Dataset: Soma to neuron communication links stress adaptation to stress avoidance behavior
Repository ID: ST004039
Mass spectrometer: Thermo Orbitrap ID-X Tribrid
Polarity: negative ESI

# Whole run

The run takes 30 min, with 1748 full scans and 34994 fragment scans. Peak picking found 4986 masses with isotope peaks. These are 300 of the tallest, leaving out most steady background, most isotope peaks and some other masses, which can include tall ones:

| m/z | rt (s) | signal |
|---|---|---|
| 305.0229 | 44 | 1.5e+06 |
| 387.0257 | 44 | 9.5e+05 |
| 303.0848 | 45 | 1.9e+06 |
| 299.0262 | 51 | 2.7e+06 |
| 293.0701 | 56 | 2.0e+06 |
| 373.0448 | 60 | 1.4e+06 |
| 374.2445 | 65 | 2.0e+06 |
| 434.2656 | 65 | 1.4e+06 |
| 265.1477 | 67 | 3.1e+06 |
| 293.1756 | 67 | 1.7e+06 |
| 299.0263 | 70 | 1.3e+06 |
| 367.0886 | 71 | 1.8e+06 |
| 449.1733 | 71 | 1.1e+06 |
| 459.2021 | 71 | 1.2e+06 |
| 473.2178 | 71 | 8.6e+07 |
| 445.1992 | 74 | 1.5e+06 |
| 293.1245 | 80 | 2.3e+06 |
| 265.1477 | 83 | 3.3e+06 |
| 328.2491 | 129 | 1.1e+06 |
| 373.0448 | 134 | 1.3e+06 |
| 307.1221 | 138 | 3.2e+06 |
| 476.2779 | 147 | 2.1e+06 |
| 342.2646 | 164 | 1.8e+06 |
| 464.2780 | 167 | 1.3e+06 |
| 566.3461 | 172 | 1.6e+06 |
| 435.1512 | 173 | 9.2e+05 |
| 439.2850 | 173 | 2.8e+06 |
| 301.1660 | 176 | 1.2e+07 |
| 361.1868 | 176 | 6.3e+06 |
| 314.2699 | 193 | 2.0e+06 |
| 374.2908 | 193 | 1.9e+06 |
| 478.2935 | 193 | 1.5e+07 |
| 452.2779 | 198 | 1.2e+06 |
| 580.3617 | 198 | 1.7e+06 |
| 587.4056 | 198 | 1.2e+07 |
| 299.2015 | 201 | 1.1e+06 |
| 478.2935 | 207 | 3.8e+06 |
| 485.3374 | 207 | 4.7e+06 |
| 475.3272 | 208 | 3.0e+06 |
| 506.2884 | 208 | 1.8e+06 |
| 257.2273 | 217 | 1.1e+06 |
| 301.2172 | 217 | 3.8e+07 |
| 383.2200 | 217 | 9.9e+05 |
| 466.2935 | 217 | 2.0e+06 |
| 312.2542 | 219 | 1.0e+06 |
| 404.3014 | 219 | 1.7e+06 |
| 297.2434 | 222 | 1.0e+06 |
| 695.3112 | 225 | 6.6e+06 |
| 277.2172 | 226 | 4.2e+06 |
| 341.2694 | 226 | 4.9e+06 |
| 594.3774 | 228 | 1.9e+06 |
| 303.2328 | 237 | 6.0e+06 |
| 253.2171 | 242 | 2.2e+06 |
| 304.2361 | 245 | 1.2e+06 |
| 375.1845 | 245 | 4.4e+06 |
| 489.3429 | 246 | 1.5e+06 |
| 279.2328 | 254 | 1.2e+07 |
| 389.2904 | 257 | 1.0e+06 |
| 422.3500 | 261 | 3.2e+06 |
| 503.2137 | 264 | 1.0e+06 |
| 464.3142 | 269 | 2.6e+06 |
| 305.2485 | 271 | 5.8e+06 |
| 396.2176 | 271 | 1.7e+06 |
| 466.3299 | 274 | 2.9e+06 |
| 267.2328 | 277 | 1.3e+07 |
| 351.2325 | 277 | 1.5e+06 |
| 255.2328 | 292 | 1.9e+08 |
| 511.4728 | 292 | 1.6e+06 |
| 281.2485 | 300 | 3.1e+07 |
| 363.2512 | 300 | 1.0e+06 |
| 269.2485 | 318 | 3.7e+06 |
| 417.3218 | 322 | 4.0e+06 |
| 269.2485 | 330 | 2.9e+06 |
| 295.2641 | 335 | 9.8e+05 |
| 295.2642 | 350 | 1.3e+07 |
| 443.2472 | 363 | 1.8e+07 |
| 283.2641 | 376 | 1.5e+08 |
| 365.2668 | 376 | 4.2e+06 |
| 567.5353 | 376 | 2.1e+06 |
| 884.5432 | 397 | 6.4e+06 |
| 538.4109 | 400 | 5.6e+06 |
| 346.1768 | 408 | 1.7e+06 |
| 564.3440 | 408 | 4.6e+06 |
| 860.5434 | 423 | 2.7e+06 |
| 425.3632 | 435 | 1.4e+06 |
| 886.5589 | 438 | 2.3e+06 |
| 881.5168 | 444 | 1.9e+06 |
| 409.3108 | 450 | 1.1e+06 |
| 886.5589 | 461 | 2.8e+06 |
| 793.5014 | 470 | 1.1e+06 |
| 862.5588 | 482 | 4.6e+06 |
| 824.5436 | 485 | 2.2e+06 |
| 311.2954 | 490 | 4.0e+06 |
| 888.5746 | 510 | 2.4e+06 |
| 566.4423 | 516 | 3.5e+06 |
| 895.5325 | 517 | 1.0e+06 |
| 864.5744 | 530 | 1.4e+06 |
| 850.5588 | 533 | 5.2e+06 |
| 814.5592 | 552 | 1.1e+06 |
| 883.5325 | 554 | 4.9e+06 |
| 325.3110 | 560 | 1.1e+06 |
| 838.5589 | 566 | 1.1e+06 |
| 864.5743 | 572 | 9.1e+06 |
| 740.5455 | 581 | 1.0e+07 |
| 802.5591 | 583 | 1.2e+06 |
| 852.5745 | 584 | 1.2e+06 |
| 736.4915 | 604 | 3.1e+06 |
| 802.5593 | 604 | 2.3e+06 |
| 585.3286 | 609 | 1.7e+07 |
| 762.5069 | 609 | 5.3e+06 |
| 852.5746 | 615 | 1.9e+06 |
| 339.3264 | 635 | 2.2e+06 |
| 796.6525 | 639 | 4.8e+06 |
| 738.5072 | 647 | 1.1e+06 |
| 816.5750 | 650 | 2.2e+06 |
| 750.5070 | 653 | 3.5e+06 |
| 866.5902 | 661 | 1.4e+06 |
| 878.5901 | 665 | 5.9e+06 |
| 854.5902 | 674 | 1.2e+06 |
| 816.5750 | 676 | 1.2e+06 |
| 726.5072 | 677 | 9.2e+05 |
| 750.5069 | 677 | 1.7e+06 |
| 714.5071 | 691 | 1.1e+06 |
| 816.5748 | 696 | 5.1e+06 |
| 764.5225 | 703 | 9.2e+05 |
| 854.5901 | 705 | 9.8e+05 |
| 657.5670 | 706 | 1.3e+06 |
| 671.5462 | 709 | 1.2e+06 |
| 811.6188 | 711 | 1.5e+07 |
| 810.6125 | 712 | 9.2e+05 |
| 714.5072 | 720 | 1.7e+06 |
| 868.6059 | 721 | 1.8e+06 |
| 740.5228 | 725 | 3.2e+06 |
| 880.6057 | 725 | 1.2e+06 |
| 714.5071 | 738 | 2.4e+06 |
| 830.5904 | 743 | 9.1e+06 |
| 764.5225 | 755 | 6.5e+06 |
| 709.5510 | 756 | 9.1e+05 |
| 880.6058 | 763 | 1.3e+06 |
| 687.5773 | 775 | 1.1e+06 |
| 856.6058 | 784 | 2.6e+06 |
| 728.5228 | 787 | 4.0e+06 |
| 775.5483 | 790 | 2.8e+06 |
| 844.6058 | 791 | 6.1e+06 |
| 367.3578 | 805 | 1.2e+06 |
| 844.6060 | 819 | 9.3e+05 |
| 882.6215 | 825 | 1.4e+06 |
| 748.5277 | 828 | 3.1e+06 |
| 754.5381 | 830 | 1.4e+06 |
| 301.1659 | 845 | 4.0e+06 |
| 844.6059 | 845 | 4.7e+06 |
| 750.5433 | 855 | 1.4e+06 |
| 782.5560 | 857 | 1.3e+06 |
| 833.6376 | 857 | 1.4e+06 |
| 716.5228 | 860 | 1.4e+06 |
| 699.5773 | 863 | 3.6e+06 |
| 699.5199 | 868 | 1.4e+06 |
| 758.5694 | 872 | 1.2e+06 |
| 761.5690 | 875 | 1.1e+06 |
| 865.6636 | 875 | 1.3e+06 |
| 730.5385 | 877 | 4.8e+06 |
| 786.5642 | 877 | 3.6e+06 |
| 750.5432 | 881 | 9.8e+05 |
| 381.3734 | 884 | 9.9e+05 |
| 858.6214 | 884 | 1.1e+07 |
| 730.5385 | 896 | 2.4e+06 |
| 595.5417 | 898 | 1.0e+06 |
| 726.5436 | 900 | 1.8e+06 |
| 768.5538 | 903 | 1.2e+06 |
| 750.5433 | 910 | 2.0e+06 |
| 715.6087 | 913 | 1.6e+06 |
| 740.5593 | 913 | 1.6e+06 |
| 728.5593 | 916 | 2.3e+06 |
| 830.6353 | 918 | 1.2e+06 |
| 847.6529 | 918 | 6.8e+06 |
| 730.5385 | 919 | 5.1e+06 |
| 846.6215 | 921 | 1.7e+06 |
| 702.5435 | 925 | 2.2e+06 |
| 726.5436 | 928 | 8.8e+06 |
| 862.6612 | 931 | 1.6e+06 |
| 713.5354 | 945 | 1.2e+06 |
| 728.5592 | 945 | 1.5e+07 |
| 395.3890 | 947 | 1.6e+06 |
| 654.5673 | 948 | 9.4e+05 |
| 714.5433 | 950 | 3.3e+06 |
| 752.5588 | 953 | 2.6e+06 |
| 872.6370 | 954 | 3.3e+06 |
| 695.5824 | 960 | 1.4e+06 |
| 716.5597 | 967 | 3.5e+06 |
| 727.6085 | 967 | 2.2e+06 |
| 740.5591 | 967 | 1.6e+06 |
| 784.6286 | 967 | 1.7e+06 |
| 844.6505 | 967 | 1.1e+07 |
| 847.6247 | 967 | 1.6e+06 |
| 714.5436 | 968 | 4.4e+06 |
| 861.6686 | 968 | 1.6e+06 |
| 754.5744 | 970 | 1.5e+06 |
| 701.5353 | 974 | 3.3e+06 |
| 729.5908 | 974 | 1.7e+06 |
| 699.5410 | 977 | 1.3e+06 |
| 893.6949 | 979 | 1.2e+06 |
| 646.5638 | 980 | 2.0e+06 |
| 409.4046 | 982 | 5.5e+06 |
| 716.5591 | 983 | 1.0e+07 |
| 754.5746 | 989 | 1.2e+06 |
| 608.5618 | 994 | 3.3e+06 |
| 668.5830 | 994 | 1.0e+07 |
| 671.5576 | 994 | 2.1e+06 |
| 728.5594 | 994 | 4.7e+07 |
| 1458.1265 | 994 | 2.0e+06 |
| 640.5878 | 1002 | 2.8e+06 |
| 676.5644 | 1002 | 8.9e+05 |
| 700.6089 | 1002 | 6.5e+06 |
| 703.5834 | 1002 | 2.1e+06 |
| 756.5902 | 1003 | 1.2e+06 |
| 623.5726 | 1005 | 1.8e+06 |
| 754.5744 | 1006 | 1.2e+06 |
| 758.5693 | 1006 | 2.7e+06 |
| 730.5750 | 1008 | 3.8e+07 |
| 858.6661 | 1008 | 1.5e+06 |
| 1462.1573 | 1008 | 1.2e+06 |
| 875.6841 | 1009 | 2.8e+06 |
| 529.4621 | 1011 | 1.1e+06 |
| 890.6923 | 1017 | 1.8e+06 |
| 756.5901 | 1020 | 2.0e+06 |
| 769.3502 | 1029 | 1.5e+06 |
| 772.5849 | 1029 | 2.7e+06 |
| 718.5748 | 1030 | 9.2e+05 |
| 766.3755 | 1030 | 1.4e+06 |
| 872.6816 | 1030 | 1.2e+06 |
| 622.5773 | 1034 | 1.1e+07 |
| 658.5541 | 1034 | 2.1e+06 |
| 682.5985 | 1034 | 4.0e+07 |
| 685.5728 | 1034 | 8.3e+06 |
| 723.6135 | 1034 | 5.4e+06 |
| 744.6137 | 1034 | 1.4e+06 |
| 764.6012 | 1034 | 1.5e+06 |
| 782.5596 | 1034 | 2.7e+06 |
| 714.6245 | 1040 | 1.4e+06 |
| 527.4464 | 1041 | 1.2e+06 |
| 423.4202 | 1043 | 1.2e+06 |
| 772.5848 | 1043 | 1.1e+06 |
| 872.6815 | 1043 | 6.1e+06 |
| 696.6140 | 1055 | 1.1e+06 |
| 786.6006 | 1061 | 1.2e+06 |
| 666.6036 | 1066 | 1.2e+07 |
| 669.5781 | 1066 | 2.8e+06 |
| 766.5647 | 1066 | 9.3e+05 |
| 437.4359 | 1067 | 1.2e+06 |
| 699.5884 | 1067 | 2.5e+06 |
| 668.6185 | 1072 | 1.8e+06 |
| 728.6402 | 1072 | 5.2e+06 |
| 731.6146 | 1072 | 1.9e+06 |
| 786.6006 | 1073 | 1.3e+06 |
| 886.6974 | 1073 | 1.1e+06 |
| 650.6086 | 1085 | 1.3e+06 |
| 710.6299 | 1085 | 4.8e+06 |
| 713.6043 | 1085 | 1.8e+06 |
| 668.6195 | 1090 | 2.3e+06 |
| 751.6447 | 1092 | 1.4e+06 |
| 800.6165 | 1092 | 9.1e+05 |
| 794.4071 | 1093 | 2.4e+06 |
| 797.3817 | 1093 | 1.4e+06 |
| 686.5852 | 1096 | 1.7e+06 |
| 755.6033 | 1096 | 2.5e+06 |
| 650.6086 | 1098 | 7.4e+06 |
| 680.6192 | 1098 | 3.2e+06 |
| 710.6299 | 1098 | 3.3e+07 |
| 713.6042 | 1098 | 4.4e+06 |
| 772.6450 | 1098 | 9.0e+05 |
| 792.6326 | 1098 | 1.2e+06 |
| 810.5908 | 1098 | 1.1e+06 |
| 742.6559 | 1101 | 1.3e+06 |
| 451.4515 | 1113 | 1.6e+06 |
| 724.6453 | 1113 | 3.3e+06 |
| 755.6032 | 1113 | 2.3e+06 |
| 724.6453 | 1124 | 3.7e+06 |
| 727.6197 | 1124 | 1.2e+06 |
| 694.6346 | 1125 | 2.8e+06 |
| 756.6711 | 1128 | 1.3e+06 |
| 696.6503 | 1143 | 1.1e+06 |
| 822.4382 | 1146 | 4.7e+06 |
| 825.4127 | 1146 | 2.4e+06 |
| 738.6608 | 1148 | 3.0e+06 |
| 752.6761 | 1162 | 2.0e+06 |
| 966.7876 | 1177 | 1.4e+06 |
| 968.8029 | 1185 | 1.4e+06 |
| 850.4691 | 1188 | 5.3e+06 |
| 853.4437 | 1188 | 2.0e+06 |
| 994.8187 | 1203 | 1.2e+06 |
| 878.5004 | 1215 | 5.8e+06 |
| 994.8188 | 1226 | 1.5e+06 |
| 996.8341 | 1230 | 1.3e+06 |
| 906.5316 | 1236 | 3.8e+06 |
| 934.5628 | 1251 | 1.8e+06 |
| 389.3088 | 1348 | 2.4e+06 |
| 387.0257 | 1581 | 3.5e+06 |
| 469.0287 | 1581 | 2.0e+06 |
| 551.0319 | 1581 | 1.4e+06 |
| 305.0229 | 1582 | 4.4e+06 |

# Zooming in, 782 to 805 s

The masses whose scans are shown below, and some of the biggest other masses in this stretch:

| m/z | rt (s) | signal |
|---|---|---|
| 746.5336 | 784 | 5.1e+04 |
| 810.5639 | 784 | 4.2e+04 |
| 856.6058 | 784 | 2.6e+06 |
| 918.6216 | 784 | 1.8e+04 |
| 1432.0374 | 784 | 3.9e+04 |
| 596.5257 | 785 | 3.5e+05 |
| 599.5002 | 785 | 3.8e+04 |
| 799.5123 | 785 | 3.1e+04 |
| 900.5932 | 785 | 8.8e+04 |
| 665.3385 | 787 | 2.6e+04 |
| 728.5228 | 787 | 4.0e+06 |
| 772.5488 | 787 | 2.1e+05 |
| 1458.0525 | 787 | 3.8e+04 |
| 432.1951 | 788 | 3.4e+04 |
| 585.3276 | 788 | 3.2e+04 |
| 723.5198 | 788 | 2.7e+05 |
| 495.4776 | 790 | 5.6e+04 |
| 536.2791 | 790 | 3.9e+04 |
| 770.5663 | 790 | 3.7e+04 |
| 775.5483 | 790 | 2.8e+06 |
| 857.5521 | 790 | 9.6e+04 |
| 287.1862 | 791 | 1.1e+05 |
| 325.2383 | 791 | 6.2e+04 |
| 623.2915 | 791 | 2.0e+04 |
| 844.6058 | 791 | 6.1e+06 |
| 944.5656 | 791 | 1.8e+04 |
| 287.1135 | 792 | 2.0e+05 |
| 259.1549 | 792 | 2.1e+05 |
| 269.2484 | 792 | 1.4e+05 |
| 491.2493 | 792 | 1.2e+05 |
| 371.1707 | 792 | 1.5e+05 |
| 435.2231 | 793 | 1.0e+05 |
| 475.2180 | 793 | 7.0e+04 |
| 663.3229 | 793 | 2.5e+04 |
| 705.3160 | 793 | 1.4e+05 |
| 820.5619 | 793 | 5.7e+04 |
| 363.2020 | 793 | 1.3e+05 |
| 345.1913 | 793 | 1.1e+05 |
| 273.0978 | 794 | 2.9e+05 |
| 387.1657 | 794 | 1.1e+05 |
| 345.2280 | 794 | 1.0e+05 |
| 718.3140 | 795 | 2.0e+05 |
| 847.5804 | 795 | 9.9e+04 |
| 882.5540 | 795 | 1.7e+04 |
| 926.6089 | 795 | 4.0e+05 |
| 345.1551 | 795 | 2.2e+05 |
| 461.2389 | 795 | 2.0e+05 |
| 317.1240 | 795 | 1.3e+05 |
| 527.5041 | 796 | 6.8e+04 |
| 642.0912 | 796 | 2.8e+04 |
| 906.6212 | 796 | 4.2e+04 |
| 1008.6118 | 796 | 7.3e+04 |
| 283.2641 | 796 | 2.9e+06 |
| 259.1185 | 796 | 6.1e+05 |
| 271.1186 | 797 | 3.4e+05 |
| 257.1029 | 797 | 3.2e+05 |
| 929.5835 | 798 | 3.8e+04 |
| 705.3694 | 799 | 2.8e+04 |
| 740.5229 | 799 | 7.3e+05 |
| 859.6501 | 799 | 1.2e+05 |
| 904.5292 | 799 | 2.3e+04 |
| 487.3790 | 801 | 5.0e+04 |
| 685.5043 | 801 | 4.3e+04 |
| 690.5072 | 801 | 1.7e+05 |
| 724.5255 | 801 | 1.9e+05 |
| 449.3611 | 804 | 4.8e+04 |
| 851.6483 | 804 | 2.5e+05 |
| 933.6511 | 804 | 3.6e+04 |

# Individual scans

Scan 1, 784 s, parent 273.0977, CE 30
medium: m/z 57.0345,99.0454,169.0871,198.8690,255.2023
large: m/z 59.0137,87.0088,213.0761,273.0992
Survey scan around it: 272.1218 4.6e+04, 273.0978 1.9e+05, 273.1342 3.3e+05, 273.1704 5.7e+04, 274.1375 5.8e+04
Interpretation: The ion is C12H17O7-.
Annotated peaks:
57.0345 C3H5O-
59.0137 C2H3O2-
87.0088 C3H3O3-
99.0454 C5H7O2-
169.0871 C9H13O3-
213.0761 C10H13O5-
273.0992 C12H17O7- (precursor)

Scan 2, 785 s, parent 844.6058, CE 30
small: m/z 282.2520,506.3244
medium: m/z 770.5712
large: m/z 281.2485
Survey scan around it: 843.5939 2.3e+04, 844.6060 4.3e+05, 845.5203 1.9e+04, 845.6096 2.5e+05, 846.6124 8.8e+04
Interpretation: PC 18:1_18:1, C44H84NO8P, [M+CH3COO]-; phosphatidylcholine by its class-specific fragments. Double-bond positions are not determined.
Annotated peaks:
281.2485 C18H33O2-
506.3244 C25H49NO7P-
770.5712 C43H81NO8P-

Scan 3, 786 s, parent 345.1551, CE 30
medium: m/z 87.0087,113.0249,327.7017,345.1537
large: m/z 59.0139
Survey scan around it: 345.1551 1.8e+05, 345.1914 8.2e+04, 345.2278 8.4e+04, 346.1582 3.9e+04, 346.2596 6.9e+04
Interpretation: The ion is C16H25O8-.
Annotated peaks:
59.0139 C2H3O2-
87.0087 C3H3O3-
113.0249 C5H5O3-
345.1537 C16H25O8- (precursor)

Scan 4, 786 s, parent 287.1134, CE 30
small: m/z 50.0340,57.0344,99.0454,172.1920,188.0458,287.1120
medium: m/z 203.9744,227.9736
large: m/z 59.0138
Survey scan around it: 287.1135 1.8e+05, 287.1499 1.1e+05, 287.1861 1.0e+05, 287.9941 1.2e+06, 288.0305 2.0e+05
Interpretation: Tentative composition C13H19O7-. The spectrum may be mixed.
Annotated peaks:
57.0344 C3H5O-
59.0138 C2H3O2-
99.0454 C5H7O2-
287.1120 C13H19O7- (precursor)

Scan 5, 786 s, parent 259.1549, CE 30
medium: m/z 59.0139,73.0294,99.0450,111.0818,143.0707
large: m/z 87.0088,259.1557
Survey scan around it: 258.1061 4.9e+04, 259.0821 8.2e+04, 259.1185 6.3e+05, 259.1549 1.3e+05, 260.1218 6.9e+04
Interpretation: The ion is C13H23O5-.
Annotated peaks:
59.0139 C2H3O2-
73.0294 C3H5O2-
87.0088 C3H3O3-
99.0450 C5H7O2-
111.0818 C7H11O-
143.0707 C7H11O3-
259.1557 C13H23O5- (precursor)

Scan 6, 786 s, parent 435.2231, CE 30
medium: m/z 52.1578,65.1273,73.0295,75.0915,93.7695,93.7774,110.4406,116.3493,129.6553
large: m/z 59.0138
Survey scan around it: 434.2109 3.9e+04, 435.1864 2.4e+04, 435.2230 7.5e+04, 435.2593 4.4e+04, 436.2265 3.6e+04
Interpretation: Tentative composition C20H35O10-. Some main peaks are unassigned, so the spectrum may be mixed.

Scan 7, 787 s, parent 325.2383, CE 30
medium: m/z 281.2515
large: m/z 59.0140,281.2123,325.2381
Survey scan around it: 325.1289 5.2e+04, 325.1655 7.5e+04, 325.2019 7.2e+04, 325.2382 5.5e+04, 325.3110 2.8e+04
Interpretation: Tentative composition C19H33O4-. A better scan would help confirm this. The spectrum may be mixed.
Annotated peaks:
59.0140 C2H3O2-
281.2123 C17H29O3-
325.2381 C19H33O4- (precursor)

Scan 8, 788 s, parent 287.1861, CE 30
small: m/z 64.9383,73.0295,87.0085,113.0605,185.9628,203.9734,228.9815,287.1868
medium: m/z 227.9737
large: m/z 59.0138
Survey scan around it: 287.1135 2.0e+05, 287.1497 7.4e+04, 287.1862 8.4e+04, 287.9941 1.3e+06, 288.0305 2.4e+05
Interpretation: Tentative composition C15H27O5-. Another ion of the same compound would help confirm this. The spectrum may be mixed.
Annotated peaks:
59.0138 C2H3O2-
73.0295 C3H5O2-
87.0085 C3H3O3-
113.0605 C6H9O2-
287.1868 C15H27O5- (precursor)

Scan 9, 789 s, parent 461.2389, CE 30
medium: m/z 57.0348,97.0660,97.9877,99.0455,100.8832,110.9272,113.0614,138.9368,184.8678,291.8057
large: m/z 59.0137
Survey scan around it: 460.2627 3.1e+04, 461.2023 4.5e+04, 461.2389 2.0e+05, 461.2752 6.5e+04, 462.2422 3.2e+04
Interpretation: Tentative composition C22H37O10-.
Annotated peaks:
57.0348 C3H5O-
59.0137 C2H3O2-
97.0660 C6H9O-
99.0455 C5H7O2-
113.0614 C6H9O2-

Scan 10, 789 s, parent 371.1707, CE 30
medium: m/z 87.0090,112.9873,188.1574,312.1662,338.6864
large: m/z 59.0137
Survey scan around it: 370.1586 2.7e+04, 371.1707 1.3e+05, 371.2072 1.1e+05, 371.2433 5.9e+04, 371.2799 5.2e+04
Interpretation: The ion is C18H27O8-. A better scan would help confirm this. The spectrum may be mixed.
Annotated peaks:
59.0137 C2H3O2-
87.0090 C3H3O3-
112.9873 C4HO4-
188.1574 C14H20-•

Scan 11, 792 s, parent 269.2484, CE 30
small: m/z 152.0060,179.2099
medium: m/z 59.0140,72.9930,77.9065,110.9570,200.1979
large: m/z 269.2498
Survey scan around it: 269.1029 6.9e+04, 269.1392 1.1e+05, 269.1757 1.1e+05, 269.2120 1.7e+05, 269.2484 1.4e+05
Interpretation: Tentative composition C17H33O2-. Possibly formed in the source. The spectrum may be mixed.

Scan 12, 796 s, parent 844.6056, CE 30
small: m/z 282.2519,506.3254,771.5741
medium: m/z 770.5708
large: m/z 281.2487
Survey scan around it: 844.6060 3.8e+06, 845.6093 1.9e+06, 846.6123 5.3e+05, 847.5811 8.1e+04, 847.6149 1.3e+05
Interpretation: [M+CH3COO]- of PC 18:1_18:1, C44H84NO8P (rule-based lipid annotation). Double-bond positions are not determined.
Annotated peaks:
281.2487 C18H33O2-
506.3254 C25H49NO7P-
770.5708 C43H81NO8P-

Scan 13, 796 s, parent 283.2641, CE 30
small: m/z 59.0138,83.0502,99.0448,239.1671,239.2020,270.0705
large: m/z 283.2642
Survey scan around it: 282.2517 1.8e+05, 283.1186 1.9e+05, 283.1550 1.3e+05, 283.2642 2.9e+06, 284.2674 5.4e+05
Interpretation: The ion is C18H35O2-. Likely class: Fatty Acyls.
Annotated peaks:
59.0138 C2H3O2-
83.0502 C5H7O-
99.0448 C5H7O2-
239.2020 C15H27O2-
283.2642 C18H35O2- (precursor)

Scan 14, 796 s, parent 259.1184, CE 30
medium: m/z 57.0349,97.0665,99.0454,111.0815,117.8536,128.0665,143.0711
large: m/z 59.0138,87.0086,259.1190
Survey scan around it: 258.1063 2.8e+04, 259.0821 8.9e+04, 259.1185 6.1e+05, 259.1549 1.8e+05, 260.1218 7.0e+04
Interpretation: The ion is C12H19O6-.
Annotated peaks:
57.0349 C3H5O-
59.0138 C2H3O2-
87.0086 C3H3O3-
97.0665 C6H9O-
99.0454 C5H7O2-
111.0815 C7H11O-
143.0711 C7H11O3-
259.1190 C12H19O6- (precursor)

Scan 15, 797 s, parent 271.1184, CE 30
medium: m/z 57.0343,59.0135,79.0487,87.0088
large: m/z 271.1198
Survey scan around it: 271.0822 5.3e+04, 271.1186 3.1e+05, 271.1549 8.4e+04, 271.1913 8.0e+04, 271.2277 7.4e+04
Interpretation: The ion is C13H19O6-.
Annotated peaks:
57.0343 C3H5O-
59.0135 C2H3O2-
87.0088 C3H3O3-
271.1198 C13H19O6- (precursor)

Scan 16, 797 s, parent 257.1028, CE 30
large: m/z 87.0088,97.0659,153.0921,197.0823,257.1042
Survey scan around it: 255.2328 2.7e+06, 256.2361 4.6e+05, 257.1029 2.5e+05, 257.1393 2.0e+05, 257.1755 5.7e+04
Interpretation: The ion is C12H17O6-.
Annotated peaks:
87.0088 C3H3O3-
97.0659 C6H9O-
153.0921 C9H13O2-
197.0823 C10H13O4-
257.1042 C12H17O6- (precursor)

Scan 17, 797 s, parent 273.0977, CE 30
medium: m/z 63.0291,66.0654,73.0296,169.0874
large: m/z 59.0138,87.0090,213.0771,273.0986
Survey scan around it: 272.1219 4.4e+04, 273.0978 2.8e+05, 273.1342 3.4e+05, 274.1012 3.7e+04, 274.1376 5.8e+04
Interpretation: The ion is C12H17O7-.
Annotated peaks:
59.0138 C2H3O2-
73.0296 C3H5O2-
87.0090 C3H3O3-
169.0874 C9H13O3-
213.0771 C10H13O5-
273.0986 C12H17O7- (precursor)

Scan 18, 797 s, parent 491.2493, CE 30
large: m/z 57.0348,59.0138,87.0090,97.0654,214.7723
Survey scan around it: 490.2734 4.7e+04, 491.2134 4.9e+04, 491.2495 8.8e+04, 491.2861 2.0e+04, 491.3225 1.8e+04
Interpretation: The ion is C23H39O11-. Another ion of the same compound would help confirm this.
Annotated peaks:
57.0348 C3H5O-
59.0138 C2H3O2-
87.0090 C3H3O3-
97.0654 C6H9O-

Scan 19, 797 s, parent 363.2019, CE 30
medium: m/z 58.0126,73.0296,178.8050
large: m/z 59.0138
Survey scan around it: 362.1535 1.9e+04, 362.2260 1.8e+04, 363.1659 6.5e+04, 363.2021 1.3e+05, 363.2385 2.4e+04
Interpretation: The ion is C17H31O8-.
Annotated peaks:
59.0138 C2H3O2-
73.0296 C3H5O2-

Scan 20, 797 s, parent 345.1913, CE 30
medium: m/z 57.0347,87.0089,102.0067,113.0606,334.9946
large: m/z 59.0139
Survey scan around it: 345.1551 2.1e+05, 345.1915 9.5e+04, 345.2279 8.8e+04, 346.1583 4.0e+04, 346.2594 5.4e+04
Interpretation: The ion is C17H29O7-.
Annotated peaks:
57.0347 C3H5O-
59.0139 C2H3O2-
87.0089 C3H3O3-
113.0606 C6H9O2-

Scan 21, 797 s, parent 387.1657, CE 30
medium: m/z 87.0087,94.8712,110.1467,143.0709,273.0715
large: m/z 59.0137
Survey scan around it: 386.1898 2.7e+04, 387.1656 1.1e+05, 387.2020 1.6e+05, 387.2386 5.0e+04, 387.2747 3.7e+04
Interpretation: The ion is C18H27O9-.
Annotated peaks:
59.0137 C2H3O2-
87.0087 C3H3O3-
143.0709 C7H11O3-

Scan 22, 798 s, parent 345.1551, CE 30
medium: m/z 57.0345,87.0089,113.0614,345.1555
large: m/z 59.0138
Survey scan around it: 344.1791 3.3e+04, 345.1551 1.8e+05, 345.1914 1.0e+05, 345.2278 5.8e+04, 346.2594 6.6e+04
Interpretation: The ion is C16H25O8-.
Annotated peaks:
57.0345 C3H5O-
59.0138 C2H3O2-
87.0089 C3H3O3-
113.0614 C6H9O2-
345.1555 C16H25O8- (precursor)

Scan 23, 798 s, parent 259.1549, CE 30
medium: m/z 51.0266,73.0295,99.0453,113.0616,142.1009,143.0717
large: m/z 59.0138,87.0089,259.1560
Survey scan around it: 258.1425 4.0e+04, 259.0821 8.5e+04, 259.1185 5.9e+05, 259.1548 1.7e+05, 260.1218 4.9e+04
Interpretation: The ion is C13H23O5-.
Annotated peaks:
59.0138 C2H3O2-
73.0295 C3H5O2-
87.0089 C3H3O3-
99.0453 C5H7O2-
113.0616 C6H9O2-
143.0717 C7H11O3-
259.1560 C13H23O5- (precursor)

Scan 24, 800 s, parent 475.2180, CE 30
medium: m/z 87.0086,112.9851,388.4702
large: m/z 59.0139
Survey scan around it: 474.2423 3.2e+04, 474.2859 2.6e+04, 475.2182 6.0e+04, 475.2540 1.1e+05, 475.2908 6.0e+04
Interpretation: The ion is C22H35O11-. Another ion of the same compound would help confirm this.
Annotated peaks:
59.0139 C2H3O2-
87.0086 C3H3O3-

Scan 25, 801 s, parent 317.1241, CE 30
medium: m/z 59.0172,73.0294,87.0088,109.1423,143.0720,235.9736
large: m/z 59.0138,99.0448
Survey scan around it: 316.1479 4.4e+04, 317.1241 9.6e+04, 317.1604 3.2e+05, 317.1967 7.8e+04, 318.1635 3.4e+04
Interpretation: The ion is C14H21O8-.
Annotated peaks:
59.0138 C2H3O2-
73.0294 C3H5O2-
87.0088 C3H3O3-
99.0448 C5H7O2-
143.0720 C7H11O3-

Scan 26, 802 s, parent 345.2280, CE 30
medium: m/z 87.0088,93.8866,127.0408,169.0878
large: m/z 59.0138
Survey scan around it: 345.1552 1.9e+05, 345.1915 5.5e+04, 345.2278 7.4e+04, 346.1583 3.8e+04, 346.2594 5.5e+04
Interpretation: The ion is C18H33O6-.
Annotated peaks:
59.0138 C2H3O2-
87.0088 C3H3O3-
127.0408 C6H7O3-
169.0878 C9H13O3-

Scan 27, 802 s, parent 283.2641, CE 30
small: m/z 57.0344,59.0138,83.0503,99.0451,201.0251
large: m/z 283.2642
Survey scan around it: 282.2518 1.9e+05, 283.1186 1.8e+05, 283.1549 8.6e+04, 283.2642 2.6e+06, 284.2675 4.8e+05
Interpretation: C18H35O2-; most likely C18H36O2 as [M-H]-. No structure assigned. Likely class: Fatty Acyls.
Annotated peaks:
57.0344 C3H5O-
59.0138 C2H3O2-
83.0503 C5H7O-
99.0451 C5H7O2-
283.2642 C18H35O2- (precursor)

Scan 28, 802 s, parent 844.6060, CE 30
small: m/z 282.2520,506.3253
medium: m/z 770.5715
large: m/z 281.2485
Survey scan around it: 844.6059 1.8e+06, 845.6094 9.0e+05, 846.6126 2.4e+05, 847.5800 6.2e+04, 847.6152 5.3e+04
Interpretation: PC 18:1_18:1, C44H84NO8P, [M+CH3COO]-; phosphatidylcholine by its class-specific fragments. Double-bond positions are not determined.
Annotated peaks:
281.2485 C18H33O2-
506.3253 C25H49NO7P-
770.5715 C43H81NO8P-

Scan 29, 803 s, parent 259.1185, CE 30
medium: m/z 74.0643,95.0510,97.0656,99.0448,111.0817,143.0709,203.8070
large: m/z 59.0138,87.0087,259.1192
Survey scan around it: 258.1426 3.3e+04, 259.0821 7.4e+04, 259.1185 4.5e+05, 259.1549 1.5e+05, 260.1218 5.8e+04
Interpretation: The ion is C12H19O6-.
Annotated peaks:
59.0138 C2H3O2-
87.0087 C3H3O3-
95.0510 C6H7O-
97.0656 C6H9O-
99.0448 C5H7O2-
111.0817 C7H11O-
143.0709 C7H11O3-
259.1192 C12H19O6- (precursor)

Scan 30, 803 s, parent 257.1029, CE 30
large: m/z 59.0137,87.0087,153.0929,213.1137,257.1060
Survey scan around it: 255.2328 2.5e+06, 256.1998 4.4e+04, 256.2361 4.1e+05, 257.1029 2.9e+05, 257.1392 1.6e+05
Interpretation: The ion is C12H17O6-.
Annotated peaks:
59.0137 C2H3O2-
87.0087 C3H3O3-
153.0929 C9H13O2-
213.1137 C11H17O4-
257.1060 C12H17O6- (precursor)

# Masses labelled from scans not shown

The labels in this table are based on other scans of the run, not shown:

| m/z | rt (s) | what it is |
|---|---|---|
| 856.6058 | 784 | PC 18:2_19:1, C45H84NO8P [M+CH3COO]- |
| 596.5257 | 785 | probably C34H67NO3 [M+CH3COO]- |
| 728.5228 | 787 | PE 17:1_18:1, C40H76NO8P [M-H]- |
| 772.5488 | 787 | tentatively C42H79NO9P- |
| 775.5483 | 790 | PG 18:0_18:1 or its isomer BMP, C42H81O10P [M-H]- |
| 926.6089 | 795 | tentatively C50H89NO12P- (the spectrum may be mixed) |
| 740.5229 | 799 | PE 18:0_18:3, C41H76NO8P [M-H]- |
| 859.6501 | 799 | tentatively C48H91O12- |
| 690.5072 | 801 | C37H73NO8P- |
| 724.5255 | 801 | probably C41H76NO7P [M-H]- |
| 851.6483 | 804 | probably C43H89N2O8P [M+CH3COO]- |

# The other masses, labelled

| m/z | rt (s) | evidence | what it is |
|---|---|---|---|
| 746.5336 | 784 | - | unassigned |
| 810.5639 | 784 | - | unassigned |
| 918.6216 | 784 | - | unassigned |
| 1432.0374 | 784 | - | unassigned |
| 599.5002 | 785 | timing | probably [M+NO3]- of the molecule that gives 596.5257 (C34H67NO3) |
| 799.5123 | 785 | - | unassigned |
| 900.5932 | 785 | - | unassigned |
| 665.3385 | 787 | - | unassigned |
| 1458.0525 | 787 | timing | probably [2M-H]- of the molecule that gives 728.5228 (PE 17:1_18:1) |
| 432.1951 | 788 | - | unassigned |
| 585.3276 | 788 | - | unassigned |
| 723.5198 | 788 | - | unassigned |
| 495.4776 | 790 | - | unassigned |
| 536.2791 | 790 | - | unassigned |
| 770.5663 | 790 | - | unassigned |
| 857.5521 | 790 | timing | probably [M-H+CH3COONa]- of the molecule that gives 775.5483 (PG 18:0_18:1 or its isomer BMP) |
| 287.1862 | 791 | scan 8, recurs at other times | tentatively C15H27O5- (the spectrum may be mixed) (perhaps background, or a peak's tail) |
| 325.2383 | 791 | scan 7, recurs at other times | tentatively C19H33O4- (the spectrum may be mixed) (perhaps background, or a peak's tail) |
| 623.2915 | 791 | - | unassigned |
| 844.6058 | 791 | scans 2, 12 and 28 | PC 18:1_18:1, C44H84NO8P [M+CH3COO]- |
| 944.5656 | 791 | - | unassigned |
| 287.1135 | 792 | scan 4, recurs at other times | tentatively C13H19O7- (the spectrum may be mixed) (perhaps background, or a peak's tail) |
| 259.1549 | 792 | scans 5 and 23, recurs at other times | C13H23O5- (perhaps background, or a peak's tail) |
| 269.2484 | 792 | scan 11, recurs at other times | tentatively C17H33O2- (the spectrum may be mixed) (perhaps background, or a peak's tail) |
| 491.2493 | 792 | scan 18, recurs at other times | probably C23H39O11- (perhaps background, or a peak's tail) |
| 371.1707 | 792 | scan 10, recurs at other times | probably C18H27O8- (the spectrum may be mixed) (perhaps background, or a peak's tail) |
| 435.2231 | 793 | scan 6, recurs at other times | tentatively C20H35O10- (the spectrum may be mixed) (perhaps background, or a peak's tail) |
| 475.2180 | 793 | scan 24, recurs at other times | probably C22H35O11- (perhaps background, or a peak's tail) |
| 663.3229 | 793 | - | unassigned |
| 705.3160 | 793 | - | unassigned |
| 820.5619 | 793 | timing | probably [M+Cl]- of the molecule that gives 844.6058 (PC 18:1_18:1) |
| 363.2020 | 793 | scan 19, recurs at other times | C17H31O8- (perhaps background, or a peak's tail) |
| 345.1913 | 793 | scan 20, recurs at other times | C17H29O7- (perhaps background, or a peak's tail) |
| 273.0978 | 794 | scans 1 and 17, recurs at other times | C12H17O7- (perhaps background, or a peak's tail) |
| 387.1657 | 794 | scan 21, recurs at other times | C18H27O9- (perhaps background, or a peak's tail) |
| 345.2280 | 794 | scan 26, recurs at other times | C18H33O6- (perhaps background, or a peak's tail) |
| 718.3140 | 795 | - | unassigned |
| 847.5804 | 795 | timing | probably [M+NO3]- of the molecule that gives 844.6058 (PC 18:1_18:1) |
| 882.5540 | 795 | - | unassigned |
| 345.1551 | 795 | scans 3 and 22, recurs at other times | C16H25O8- (perhaps background, or a peak's tail) |
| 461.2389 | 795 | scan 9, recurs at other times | tentatively C22H37O10- (perhaps background, or a peak's tail) |
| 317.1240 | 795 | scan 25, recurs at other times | C14H21O8- (perhaps background, or a peak's tail) |
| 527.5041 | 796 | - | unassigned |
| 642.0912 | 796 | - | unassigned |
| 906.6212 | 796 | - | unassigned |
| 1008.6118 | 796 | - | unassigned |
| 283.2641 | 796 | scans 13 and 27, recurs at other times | probably C18H36O2 [M-H]- (perhaps background, or a peak's tail) |
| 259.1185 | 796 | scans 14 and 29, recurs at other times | C12H19O6- (perhaps background, or a peak's tail) |
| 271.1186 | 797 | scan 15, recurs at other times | C13H19O6- (perhaps background, or a peak's tail) |
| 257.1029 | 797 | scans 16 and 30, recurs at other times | C12H17O6- (perhaps background, or a peak's tail) |
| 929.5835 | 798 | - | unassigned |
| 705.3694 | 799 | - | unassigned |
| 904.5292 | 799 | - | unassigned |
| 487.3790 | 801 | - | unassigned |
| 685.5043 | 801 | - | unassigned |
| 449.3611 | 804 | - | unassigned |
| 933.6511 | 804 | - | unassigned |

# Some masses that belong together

- At 785 s, 2 masses probably come from one molecule, C34H67NO3: 596.5257 [M+CH3COO]- and 599.5002 [M+NO3]-.
- At 787 s, 2 masses probably come from one molecule, PE 17:1_18:1 (C40H76NO8P): 728.5228 [M-H]- and 1458.0525 [2M-H]-.
- At 790 s, 2 masses probably come from one molecule, PG 18:0_18:1 or its isomer BMP (C42H81O10P): 775.5483 [M-H]- and 857.5521 [M-H+CH3COONa]-.
- At 791 s, 3 masses probably come from one molecule, PC 18:1_18:1 (C44H84NO8P): 844.6058 [M+CH3COO]-, 820.5619 [M+Cl]- and 847.5804 [M+NO3]-.